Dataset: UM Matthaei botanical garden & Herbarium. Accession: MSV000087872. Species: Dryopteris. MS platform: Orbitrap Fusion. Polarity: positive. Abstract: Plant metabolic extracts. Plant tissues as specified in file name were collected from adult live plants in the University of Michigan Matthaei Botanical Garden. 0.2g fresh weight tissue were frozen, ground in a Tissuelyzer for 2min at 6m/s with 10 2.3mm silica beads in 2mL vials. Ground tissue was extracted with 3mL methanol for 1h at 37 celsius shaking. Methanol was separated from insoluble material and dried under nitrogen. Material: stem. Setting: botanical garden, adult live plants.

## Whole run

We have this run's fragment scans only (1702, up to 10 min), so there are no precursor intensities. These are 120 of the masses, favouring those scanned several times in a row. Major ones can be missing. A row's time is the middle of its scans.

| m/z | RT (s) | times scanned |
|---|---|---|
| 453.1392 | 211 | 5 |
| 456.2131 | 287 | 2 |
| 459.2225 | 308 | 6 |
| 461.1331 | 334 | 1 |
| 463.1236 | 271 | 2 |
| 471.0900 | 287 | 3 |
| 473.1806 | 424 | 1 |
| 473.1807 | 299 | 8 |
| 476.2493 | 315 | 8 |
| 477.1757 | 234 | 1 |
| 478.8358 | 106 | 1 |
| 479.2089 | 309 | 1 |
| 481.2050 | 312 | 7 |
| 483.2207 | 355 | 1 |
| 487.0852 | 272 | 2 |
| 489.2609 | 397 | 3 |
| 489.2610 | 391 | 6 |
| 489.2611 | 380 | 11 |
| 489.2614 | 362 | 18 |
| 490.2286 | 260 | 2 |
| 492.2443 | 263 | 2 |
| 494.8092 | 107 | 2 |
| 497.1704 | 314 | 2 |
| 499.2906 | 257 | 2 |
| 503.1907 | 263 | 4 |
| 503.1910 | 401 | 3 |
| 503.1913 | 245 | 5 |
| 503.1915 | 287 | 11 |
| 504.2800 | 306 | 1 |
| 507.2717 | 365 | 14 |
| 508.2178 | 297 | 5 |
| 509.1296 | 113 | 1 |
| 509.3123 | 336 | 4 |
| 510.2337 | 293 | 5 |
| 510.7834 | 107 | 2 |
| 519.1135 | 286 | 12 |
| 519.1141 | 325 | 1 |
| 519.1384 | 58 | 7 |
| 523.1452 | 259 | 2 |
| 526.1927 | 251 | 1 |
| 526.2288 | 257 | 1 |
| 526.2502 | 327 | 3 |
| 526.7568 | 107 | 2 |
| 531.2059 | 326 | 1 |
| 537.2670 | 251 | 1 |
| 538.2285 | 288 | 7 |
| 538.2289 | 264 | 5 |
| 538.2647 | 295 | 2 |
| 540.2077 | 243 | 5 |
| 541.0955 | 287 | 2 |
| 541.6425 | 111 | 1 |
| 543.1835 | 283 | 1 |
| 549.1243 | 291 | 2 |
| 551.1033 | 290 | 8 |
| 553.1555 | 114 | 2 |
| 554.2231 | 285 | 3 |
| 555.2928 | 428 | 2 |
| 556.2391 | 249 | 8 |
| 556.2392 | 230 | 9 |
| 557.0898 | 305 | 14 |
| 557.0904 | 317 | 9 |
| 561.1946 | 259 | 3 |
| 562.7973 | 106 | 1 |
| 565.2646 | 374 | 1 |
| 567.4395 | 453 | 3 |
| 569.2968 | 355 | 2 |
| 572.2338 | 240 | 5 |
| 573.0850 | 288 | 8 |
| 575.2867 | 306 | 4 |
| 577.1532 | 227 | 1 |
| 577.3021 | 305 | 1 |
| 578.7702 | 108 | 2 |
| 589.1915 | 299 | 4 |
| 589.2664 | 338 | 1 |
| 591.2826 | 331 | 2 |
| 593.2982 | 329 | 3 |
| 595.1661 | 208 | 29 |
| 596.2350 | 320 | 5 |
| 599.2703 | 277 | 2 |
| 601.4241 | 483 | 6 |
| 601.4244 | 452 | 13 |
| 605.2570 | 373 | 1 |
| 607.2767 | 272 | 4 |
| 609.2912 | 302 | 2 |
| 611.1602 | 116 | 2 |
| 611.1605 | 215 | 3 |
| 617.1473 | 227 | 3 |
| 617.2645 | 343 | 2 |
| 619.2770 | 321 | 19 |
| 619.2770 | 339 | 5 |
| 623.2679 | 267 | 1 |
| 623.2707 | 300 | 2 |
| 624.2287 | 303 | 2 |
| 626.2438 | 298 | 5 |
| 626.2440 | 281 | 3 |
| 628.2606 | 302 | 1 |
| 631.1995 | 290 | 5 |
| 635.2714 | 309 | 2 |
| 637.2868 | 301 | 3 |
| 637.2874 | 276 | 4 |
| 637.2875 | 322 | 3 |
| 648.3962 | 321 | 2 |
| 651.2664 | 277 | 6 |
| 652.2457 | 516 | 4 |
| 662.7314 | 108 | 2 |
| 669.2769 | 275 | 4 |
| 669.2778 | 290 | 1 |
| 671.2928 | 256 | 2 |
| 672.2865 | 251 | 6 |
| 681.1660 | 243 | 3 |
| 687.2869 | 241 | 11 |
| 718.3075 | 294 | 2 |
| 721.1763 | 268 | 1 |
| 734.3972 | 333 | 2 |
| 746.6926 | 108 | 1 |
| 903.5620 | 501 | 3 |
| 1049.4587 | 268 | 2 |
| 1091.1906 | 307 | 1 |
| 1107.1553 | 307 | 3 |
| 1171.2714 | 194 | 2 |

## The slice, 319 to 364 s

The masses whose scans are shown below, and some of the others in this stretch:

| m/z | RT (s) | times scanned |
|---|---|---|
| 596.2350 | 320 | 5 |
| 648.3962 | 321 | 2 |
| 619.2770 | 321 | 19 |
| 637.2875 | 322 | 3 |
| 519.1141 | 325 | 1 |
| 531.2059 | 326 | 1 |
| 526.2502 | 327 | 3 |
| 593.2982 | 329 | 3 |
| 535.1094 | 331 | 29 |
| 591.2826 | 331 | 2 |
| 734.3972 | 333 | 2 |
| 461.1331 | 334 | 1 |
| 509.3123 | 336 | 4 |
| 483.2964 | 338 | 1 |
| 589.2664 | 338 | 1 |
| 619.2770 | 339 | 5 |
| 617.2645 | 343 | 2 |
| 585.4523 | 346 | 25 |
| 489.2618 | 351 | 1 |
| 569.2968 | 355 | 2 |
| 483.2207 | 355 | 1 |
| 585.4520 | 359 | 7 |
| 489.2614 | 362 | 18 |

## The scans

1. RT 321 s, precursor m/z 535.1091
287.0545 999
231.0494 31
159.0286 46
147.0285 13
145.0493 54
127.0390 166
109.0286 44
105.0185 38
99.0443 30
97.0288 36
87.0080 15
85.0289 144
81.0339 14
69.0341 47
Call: Likely UNII-Y21Y84KXUM, O=C(O)CC(=O)OCC1OC(Oc2c(-c3ccc(O)cc3)oc3cc(O)cc(O)c3c2=O)C(O)C(O)C1O or a close isomer (C24H22O14, [M+H]+). Estimated probability 0.76.
Annotated peaks: 69.0341: C4H5O+; 85.0289: C4H5O2+; 109.0286: C6H5O2+; 127.0390: C6H7O3+; 145.0493: C6H9O4+; 159.0286: C6H7O5+; 287.0545: C15H11O6+

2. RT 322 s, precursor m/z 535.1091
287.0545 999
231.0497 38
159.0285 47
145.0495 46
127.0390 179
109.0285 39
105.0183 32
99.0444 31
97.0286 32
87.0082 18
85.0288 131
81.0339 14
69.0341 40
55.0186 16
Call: Likely UNII-Y21Y84KXUM, O=C(O)CC(=O)OCC1OC(Oc2c(-c3ccc(O)cc3)oc3cc(O)cc(O)c3c2=O)C(O)C(O)C1O or a close isomer (C24H22O14, [M+H]+). Estimated probability 0.76. Likely class: Flavonoids.
Annotated peaks: 69.0341: C4H5O+; 85.0288: C4H5O2+; 127.0390: C6H7O3+; 145.0495: C6H9O4+; 159.0285: C6H7O5+; 287.0545: C15H11O6+

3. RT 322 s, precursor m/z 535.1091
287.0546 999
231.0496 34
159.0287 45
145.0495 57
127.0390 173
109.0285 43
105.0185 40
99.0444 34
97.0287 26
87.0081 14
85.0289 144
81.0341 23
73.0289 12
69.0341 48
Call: Likely UNII-Y21Y84KXUM, O=C(O)CC(=O)OCC1OC(Oc2c(-c3ccc(O)cc3)oc3cc(O)cc(O)c3c2=O)C(O)C(O)C1O or a close isomer (C24H22O14, [M+H]+). Estimated probability 0.76. Likely class: Flavonoids.
Annotated peaks: 69.0341: C4H5O+; 85.0289: C4H5O2+; 105.0185: C3H5O4+; 109.0285: C6H5O2+; 127.0390: C6H7O3+; 145.0495: C6H9O4+; 159.0287: C6H7O5+; 287.0546: C15H11O6+

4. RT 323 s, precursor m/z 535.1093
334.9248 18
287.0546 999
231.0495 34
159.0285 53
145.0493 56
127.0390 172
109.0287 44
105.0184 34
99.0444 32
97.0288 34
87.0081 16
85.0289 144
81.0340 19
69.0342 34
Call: Likely UNII-Y21Y84KXUM, O=C(O)CC(=O)OCC1OC(Oc2c(-c3ccc(O)cc3)oc3cc(O)cc(O)c3c2=O)C(O)C(O)C1O or a close isomer (C24H22O14, [M+H]+). Estimated probability 0.76. Likely class: Flavonoids.
Annotated peaks: 85.0289: C4H5O2+; 109.0287: C6H5O2+; 127.0390: C6H7O3+; 145.0493: C6H9O4+; 159.0285: C6H7O5+; 287.0546: C15H11O6+

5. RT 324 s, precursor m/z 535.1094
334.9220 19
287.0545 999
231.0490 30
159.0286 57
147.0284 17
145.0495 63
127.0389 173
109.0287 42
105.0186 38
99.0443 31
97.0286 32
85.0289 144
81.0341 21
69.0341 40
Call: Likely UNII-Y21Y84KXUM, O=C(O)CC(=O)OCC1OC(Oc2c(-c3ccc(O)cc3)oc3cc(O)cc(O)c3c2=O)C(O)C(O)C1O or a close isomer (C24H22O14, [M+H]+). Estimated probability 0.76.
Annotated peaks: 69.0341: C4H5O+; 85.0289: C4H5O2+; 109.0287: C6H5O2+; 127.0389: C6H7O3+; 145.0495: C6H9O4+; 159.0286: C6H7O5+; 287.0545: C15H11O6+

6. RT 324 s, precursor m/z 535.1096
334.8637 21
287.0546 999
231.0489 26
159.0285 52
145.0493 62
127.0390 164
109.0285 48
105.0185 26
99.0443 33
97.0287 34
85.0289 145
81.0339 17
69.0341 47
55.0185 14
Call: Likely UNII-Y21Y84KXUM, O=C(O)CC(=O)OCC1OC(Oc2c(-c3ccc(O)cc3)oc3cc(O)cc(O)c3c2=O)C(O)C(O)C1O or a close isomer (C24H22O14, [M+H]+). Estimated probability 0.76.
Annotated peaks: 69.0341: C4H5O+; 85.0289: C4H5O2+; 109.0285: C6H5O2+; 127.0390: C6H7O3+; 145.0493: C6H9O4+; 159.0285: C6H7O5+; 287.0546: C15H11O6+

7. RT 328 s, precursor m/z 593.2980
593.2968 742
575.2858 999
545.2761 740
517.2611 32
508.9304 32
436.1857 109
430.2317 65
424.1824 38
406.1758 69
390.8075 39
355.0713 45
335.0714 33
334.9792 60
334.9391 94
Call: Tentative composition C32H41N4O7+. Estimated probability 0.53.
Annotated peaks: 406.1758: C23H24N3O4+; 436.1857: C24H26N3O5+; 545.2761: C31H37N4O5+ loss of CH4O2; 575.2858: C32H39N4O6+ loss of H2O; 593.2968: C32H41N4O7+ precursor

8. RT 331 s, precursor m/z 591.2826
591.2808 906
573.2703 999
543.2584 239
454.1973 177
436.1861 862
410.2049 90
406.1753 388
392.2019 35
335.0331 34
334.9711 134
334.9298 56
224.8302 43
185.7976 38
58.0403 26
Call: C32H39N4O7+; most likely C32H38N4O7 as [M+H]+. No structure assigned. Estimated probability 0.83.
Annotated peaks: 406.1753: C23H24N3O4+; 436.1861: C24H26N3O5+; 454.1973: C24H28N3O6+; 543.2584: C31H35N4O5+ loss of CH4O2; 573.2703: C32H37N4O6+ loss of H2O; 591.2808: C32H39N4O7+ precursor

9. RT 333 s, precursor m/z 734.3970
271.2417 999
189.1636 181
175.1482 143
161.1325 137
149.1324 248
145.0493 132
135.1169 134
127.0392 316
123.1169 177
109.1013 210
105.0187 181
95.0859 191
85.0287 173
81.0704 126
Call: C35H60NO15+; most likely C35H56O15 as [M+NH4]+. No structure assigned. Estimated probability 0.96.
Annotated peaks: 81.0704: C6H9+; 85.0287: C4H5O2+; 95.0859: C7H11+; 105.0187: C3H5O4+; 109.1013: C8H13+; 123.1169: C9H15+; 127.0392: C6H7O3+; 135.1169: C10H15+; 145.0493: C6H9O4+; 149.1324: C11H17+; 161.1325: C12H17+; 175.1482: C13H19+; 189.1636: C14H21+; 271.2417: C20H31+

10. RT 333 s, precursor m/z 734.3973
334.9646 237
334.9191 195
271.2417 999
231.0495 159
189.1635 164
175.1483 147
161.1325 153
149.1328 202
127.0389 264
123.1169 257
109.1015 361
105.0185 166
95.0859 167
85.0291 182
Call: C35H60NO15+; most likely C35H56O15 as [M+NH4]+. No structure assigned. Estimated probability 0.96.
Annotated peaks: 85.0291: C4H5O2+; 95.0859: C7H11+; 105.0185: C3H5O4+; 109.1015: C8H13+; 123.1169: C9H15+; 127.0389: C6H7O3+; 149.1328: C11H17+; 161.1325: C12H17+; 175.1483: C13H19+; 189.1635: C14H21+; 231.0495: C9H11O7+; 271.2417: C20H31+

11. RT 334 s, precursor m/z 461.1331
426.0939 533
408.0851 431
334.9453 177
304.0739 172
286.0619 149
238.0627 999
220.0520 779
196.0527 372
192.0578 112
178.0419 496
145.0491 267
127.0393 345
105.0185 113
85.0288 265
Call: Low-mass fragments fit 127.0393 C6H7O3+, 105.0185 C3H5O4+, 85.0288 C4H5O2+. Tentative formulas, best first: C18H26N2O10P+, score 0.29. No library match.

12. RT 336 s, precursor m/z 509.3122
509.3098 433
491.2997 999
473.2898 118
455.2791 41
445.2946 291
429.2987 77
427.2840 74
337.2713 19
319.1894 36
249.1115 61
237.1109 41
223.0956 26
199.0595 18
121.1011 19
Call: Tentative composition C28H45O8+. Estimated probability 0.72.
Annotated peaks: 249.1115: C14H17O4+; 427.2840: C27H39O4+; 429.2987: C27H41O4+ loss of CH4O4; 445.2946: C27H41O5+ loss of CH2O2 + H2O; 455.2791: C28H39O5+ loss of 3 H2O; 473.2898: C28H41O6+ loss of 2 H2O; 491.2997: C28H43O7+ loss of H2O; 509.3098: C28H45O8+ precursor

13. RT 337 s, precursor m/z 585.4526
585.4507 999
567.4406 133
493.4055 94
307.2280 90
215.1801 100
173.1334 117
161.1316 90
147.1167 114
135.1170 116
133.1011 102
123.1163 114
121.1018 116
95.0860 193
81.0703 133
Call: The ion is C37H61O5+. Estimated probability 0.98.
Annotated peaks: 81.0703: C6H9+; 95.0860: C7H11+; 121.1018: C9H13+; 123.1163: C9H15+; 133.1011: C10H13+; 135.1170: C10H15+; 147.1167: C11H15+; 173.1334: C13H17+; 215.1801: C16H23+; 307.2280: C19H31O3+; 493.4055: C34H53O2+ loss of C3H8O3; 567.4406: C37H59O4+ loss of H2O; 585.4507: C37H61O5+ precursor

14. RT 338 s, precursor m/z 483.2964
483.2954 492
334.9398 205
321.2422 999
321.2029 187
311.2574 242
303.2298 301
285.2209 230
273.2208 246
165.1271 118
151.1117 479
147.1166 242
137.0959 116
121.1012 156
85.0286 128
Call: Tentative composition C26H43O8+. This scan alone may not settle the call. Estimated probability 0.77.
Annotated peaks: 85.0286: C4H5O2+; 121.1012: C9H13+; 137.0959: C9H13O+; 147.1166: C11H15+; 151.1117: C10H15O+; 165.1271: C11H17O+; 273.2208: C19H29O+; 285.2209: C20H29O+; 311.2574: C19H35O3+; 321.2422: C20H33O3+; 483.2954: C26H43O8+ precursor

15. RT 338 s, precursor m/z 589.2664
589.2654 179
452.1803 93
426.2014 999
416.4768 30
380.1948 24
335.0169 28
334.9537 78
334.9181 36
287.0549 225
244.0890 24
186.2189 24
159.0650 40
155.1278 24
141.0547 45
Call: Tentative composition C32H37N4O7+. This scan alone may not settle the call. Estimated probability 0.77.
Annotated peaks: 141.0547: C7H9O3+; 287.0549: C15H11O6+; 426.2014: C23H28N3O5+; 452.1803: C24H26N3O6+; 589.2654: C32H37N4O7+ precursor

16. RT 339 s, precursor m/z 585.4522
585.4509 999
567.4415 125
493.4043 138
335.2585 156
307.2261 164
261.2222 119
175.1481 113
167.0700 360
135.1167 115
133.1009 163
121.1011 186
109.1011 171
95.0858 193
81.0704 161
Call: The ion is C37H61O5+. Estimated probability 0.99. Likely class: Glycerolipids.
Annotated peaks: 81.0704: C6H9+; 95.0858: C7H11+; 109.1011: C8H13+; 121.1011: C9H13+; 133.1009: C10H13+; 135.1167: C10H15+; 167.0700: C9H11O3+; 175.1481: C13H19+; 261.2222: C18H29O+; 307.2261: C19H31O3+; 335.2585: C21H35O3+; 493.4043: C34H53O2+ loss of C3H8O3; 567.4415: C37H59O4+ loss of H2O; 585.4509: C37H61O5+ precursor

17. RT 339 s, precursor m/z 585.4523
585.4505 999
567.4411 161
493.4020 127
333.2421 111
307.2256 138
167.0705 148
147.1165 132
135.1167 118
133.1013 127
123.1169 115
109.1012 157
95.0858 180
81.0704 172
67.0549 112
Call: The ion is C37H61O5+. Estimated probability 0.96.
Annotated peaks: 67.0549: C5H7+; 81.0704: C6H9+; 95.0858: C7H11+; 109.1012: C8H13+; 123.1169: C9H15+; 133.1013: C10H13+; 135.1167: C10H15+; 147.1165: C11H15+; 167.0705: C9H11O3+; 307.2256: C19H31O3+; 333.2421: C21H33O3+; 493.4020: C34H53O2+ loss of C3H8O3; 567.4411: C37H59O4+ loss of H2O; 585.4505: C37H61O5+ precursor

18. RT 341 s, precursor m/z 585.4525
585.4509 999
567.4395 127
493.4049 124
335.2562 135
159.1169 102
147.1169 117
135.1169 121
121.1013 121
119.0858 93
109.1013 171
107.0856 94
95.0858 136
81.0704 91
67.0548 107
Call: Tentative composition C37H61O5+.
Annotated peaks: 67.0548: C5H7+; 81.0704: C6H9+; 95.0858: C7H11+; 107.0856: C8H11+; 109.1013: C8H13+; 119.0858: C9H11+; 121.1013: C9H13+; 135.1169: C10H15+; 147.1169: C11H15+; 159.1169: C12H15+; 493.4049: C34H53O2+ loss of C3H8O3; 567.4395: C37H59O4+ loss of H2O; 585.4509: C37H61O5+ precursor

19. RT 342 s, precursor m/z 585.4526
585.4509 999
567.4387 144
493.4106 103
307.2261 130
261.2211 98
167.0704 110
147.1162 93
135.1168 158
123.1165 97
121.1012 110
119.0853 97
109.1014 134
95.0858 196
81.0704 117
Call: The ion is C37H61O5+. Estimated probability 0.96.
Annotated peaks: 81.0704: C6H9+; 95.0858: C7H11+; 109.1014: C8H13+; 119.0853: C9H11+; 121.1012: C9H13+; 123.1165: C9H15+; 135.1168: C10H15+; 147.1162: C11H15+; 167.0704: C9H11O3+; 261.2211: C18H29O+; 307.2261: C19H31O3+; 567.4387: C37H59O4+ loss of H2O; 585.4509: C37H61O5+ precursor

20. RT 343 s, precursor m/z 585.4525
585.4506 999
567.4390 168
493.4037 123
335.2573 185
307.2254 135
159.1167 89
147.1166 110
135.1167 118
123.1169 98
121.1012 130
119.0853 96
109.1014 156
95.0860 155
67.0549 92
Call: The ion is C37H61O5+. Estimated probability 1.00. Likely class: Glycerolipids.
Annotated peaks: 67.0549: C5H7+; 95.0860: C7H11+; 109.1014: C8H13+; 119.0853: C9H11+; 121.1012: C9H13+; 123.1169: C9H15+; 135.1167: C10H15+; 147.1166: C11H15+; 159.1167: C12H15+; 335.2573: C21H35O3+; 493.4037: C34H53O2+ loss of C3H8O3; 567.4390: C37H59O4+ loss of H2O; 585.4506: C37H61O5+ precursor

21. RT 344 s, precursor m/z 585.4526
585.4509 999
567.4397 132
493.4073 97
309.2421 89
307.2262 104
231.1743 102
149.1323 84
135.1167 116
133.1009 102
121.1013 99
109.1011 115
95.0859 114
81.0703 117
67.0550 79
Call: The ion is C37H61O5+. Estimated probability 0.96.
Annotated peaks: 67.0550: C5H7+; 81.0703: C6H9+; 95.0859: C7H11+; 109.1011: C8H13+; 121.1013: C9H13+; 133.1009: C10H13+; 135.1167: C10H15+; 149.1323: C11H17+; 231.1743: C16H23O+; 307.2262: C19H31O3+; 309.2421: C19H33O3+; 567.4397: C37H59O4+ loss of H2O; 585.4509: C37H61O5+ precursor

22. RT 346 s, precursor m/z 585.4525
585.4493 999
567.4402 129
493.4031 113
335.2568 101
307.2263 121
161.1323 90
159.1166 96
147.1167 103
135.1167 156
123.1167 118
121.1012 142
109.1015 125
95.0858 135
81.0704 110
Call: The ion is C37H61O5+. Estimated probability 0.96.
Annotated peaks: 81.0704: C6H9+; 95.0858: C7H11+; 109.1015: C8H13+; 121.1012: C9H13+; 123.1167: C9H15+; 135.1167: C10H15+; 147.1167: C11H15+; 159.1166: C12H15+; 161.1323: C12H17+; 307.2263: C19H31O3+; 335.2568: C21H35O3+; 493.4031: C34H53O2+ loss of C3H8O3; 567.4402: C37H59O4+ loss of H2O; 585.4493: C37H61O5+ precursor

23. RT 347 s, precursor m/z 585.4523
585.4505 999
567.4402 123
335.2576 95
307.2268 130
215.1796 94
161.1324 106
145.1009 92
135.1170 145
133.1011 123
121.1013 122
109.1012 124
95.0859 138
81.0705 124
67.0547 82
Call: The ion is C37H61O5+. Estimated probability 0.96.
Annotated peaks: 67.0547: C5H7+; 81.0705: C6H9+; 95.0859: C7H11+; 109.1012: C8H13+; 121.1013: C9H13+; 133.1011: C10H13+; 135.1170: C10H15+; 145.1009: C11H13+; 161.1324: C12H17+; 215.1796: C16H23+; 307.2268: C19H31O3+; 335.2576: C21H35O3+; 567.4402: C37H59O4+ loss of H2O; 585.4505: C37H61O5+ precursor

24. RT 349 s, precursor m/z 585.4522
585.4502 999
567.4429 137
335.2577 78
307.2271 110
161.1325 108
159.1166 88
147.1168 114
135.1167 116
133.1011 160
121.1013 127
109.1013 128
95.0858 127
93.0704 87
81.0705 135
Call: The ion is C37H61O5+. Estimated probability 0.96.
Annotated peaks: 81.0705: C6H9+; 93.0704: C7H9+; 95.0858: C7H11+; 109.1013: C8H13+; 121.1013: C9H13+; 133.1011: C10H13+; 135.1167: C10H15+; 147.1168: C11H15+; 159.1166: C12H15+; 161.1325: C12H17+; 307.2271: C19H31O3+; 335.2577: C21H35O3+; 567.4429: C37H59O4+ loss of H2O; 585.4502: C37H61O5+ precursor

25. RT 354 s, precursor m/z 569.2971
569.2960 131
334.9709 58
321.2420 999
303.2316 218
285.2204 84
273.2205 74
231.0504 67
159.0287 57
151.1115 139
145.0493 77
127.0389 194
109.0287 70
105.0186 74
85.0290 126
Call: C29H45O11+; most likely C29H44O11 as [M+H]+. No structure assigned. Estimated probability 0.96.
Annotated peaks: 85.0290: C4H5O2+; 105.0186: C3H5O4+; 109.0287: C6H5O2+; 127.0389: C6H7O3+; 145.0493: C6H9O4+; 151.1115: C10H15O+; 159.0287: C6H7O5+; 231.0504: C9H11O7+; 273.2205: C19H29O+; 285.2204: C20H29O+; 303.2316: C20H31O2+; 321.2420: C20H33O3+; 569.2960: C29H45O11+ precursor

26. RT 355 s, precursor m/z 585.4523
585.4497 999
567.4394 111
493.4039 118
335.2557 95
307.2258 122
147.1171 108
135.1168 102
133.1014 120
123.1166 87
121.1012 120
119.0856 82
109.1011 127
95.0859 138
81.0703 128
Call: The ion is C37H61O5+. Estimated probability 0.96.
Annotated peaks: 81.0703: C6H9+; 95.0859: C7H11+; 109.1011: C8H13+; 119.0856: C9H11+; 121.1012: C9H13+; 123.1166: C9H15+; 133.1014: C10H13+; 135.1168: C10H15+; 147.1171: C11H15+; 307.2258: C19H31O3+; 493.4039: C34H53O2+ loss of C3H8O3; 567.4394: C37H59O4+ loss of H2O; 585.4497: C37H61O5+ precursor

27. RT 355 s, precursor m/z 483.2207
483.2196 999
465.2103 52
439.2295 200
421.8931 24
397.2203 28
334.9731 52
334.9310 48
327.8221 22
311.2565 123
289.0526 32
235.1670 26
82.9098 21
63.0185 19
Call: Neutral losses: H2O to 465.2103, C3H2O3 to 397.2203. Tentative formulas, best first: C22H36NaO10+, score 0.58. The first would be C22H36O10 as [M+Na]+. Under C22H36NaO10+: assigned product ions: 465.2103 C22H34NaO9+, 439.2295 C21H36NaO8+, 397.2203 C19H34NaO7+, 289.0526 C9H14NaO9+, 235.1670 C13H24NaO2+. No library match.

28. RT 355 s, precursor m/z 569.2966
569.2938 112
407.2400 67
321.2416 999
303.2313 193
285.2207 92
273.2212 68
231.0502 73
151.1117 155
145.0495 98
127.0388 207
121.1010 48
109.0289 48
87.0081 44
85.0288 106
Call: C29H45O11+; most likely C29H44O11 as [M+H]+. No structure assigned. Estimated probability 0.97.
Annotated peaks: 85.0288: C4H5O2+; 87.0081: C3H3O3+; 109.0289: C6H5O2+; 121.1010: C9H13+; 127.0388: C6H7O3+; 145.0495: C6H9O4+; 151.1117: C10H15O+; 231.0502: C9H11O7+; 273.2212: C19H29O+; 285.2207: C20H29O+; 303.2313: C20H31O2+; 321.2416: C20H33O3+; 569.2938: C29H45O11+ precursor

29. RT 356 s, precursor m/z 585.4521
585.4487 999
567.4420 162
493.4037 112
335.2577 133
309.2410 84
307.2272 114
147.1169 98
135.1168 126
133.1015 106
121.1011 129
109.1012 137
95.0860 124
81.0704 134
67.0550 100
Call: The ion is C37H61O5+. Estimated probability 0.96.
Annotated peaks: 67.0550: C5H7+; 81.0704: C6H9+; 95.0860: C7H11+; 109.1012: C8H13+; 121.1011: C9H13+; 133.1015: C10H13+; 135.1168: C10H15+; 147.1169: C11H15+; 307.2272: C19H31O3+; 335.2577: C21H35O3+; 493.4037: C34H53O2+ loss of C3H8O3; 567.4420: C37H59O4+ loss of H2O; 585.4487: C37H61O5+ precursor

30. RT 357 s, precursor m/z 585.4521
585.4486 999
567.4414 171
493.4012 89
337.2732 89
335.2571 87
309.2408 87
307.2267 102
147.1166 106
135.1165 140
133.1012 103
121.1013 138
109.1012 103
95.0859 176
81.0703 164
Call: The ion is C37H61O5+. Estimated probability 0.96.
Annotated peaks: 81.0703: C6H9+; 95.0859: C7H11+; 109.1012: C8H13+; 121.1013: C9H13+; 133.1012: C10H13+; 135.1165: C10H15+; 147.1166: C11H15+; 307.2267: C19H31O3+; 335.2571: C21H35O3+; 337.2732: C21H37O3+; 567.4414: C37H59O4+ loss of H2O; 585.4486: C37H61O5+ precursor

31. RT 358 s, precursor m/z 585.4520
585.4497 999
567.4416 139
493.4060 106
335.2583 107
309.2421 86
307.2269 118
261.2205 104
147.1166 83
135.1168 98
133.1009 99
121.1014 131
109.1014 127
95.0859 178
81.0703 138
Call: The ion is C37H61O5+. Estimated probability 0.99. Likely class: Glycerolipids.
Annotated peaks: 81.0703: C6H9+; 95.0859: C7H11+; 109.1014: C8H13+; 121.1014: C9H13+; 133.1009: C10H13+; 135.1168: C10H15+; 147.1166: C11H15+; 261.2205: C18H29O+; 307.2269: C19H31O3+; 309.2421: C19H33O3+; 335.2583: C21H35O3+; 493.4060: C34H53O2+ loss of C3H8O3; 567.4416: C37H59O4+ loss of H2O; 585.4497: C37H61O5+ precursor

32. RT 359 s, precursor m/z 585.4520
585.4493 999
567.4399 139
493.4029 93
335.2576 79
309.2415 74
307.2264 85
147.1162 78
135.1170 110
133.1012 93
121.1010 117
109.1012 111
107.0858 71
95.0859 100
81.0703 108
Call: The ion is C37H61O5+. Estimated probability 0.99. Likely class: Glycerolipids.
Annotated peaks: 81.0703: C6H9+; 95.0859: C7H11+; 107.0858: C8H11+; 109.1012: C8H13+; 121.1010: C9H13+; 133.1012: C10H13+; 135.1170: C10H15+; 147.1162: C11H15+; 307.2264: C19H31O3+; 309.2415: C19H33O3+; 335.2576: C21H35O3+; 493.4029: C34H53O2+ loss of C3H8O3; 567.4399: C37H59O4+ loss of H2O; 585.4493: C37H61O5+ precursor

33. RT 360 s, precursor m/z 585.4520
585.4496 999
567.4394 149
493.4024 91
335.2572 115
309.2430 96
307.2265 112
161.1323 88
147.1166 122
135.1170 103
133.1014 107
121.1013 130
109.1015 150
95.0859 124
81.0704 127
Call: The ion is C37H61O5+. Estimated probability 0.96.
Annotated peaks: 81.0704: C6H9+; 95.0859: C7H11+; 109.1015: C8H13+; 121.1013: C9H13+; 133.1014: C10H13+; 135.1170: C10H15+; 147.1166: C11H15+; 161.1323: C12H17+; 307.2265: C19H31O3+; 309.2430: C19H33O3+; 335.2572: C21H35O3+; 493.4024: C34H53O2+ loss of C3H8O3; 567.4394: C37H59O4+ loss of H2O; 585.4496: C37H61O5+ precursor

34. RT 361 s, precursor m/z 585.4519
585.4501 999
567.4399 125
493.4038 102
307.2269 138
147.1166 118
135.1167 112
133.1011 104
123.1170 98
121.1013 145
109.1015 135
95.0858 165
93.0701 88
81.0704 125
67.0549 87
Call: The ion is C37H61O5+. Estimated probability 0.96.
Annotated peaks: 67.0549: C5H7+; 81.0704: C6H9+; 93.0701: C7H9+; 95.0858: C7H11+; 109.1015: C8H13+; 121.1013: C9H13+; 123.1170: C9H15+; 133.1011: C10H13+; 135.1167: C10H15+; 147.1166: C11H15+; 307.2269: C19H31O3+; 493.4038: C34H53O2+ loss of C3H8O3; 567.4399: C37H59O4+ loss of H2O; 585.4501: C37H61O5+ precursor

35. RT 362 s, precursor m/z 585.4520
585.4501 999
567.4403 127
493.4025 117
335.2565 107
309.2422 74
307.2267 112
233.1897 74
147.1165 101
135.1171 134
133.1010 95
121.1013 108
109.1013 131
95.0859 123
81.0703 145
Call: The ion is C37H61O5+. Estimated probability 0.96.
Annotated peaks: 81.0703: C6H9+; 95.0859: C7H11+; 109.1013: C8H13+; 121.1013: C9H13+; 133.1010: C10H13+; 135.1171: C10H15+; 147.1165: C11H15+; 233.1897: C16H25O+; 307.2267: C19H31O3+; 309.2422: C19H33O3+; 493.4025: C34H53O2+ loss of C3H8O3; 567.4403: C37H59O4+ loss of H2O; 585.4501: C37H61O5+ precursor

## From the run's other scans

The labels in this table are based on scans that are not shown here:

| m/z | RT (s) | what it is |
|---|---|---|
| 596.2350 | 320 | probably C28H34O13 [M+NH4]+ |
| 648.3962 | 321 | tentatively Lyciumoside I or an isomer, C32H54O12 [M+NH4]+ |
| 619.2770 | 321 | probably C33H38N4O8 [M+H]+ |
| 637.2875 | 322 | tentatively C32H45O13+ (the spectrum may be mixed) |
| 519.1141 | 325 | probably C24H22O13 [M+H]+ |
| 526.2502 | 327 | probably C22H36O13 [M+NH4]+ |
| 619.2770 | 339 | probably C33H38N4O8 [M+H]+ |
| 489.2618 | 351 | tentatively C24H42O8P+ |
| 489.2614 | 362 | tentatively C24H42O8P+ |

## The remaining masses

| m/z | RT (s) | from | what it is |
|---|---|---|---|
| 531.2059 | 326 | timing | probably [M+Na]+ of the molecule that gives 526.2502 (C22H36O13) |
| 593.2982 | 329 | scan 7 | tentatively C32H41N4O7+ |
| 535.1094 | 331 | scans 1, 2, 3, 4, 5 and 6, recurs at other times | likely UNII-Y21Y84KXUM or an isomer, C24H22O14 [M+H]+ (perhaps background, or a peak's tail) |
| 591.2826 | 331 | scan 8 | probably C32H38N4O7 [M+H]+ |
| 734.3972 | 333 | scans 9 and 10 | probably C35H56O15 [M+NH4]+ |
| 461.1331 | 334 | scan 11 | unlabelled |
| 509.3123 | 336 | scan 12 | tentatively C28H45O8+ |
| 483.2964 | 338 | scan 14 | tentatively C26H43O8+ |
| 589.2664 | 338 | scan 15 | tentatively C32H37N4O7+ |
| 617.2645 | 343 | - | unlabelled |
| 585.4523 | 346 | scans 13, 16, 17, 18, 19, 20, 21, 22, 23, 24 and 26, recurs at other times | C37H61O5+ (perhaps background, or a peak's tail) |
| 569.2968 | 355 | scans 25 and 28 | probably C29H44O11 [M+H]+ |
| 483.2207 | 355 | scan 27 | unlabelled |
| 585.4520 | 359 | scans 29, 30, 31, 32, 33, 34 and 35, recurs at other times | C37H61O5+ (perhaps background, or a peak's tail) |

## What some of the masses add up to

- At 327 s, 2 masses probably come from one molecule, C22H36O13: 526.2502 [M+NH4]+ and 531.2059 [M+Na]+.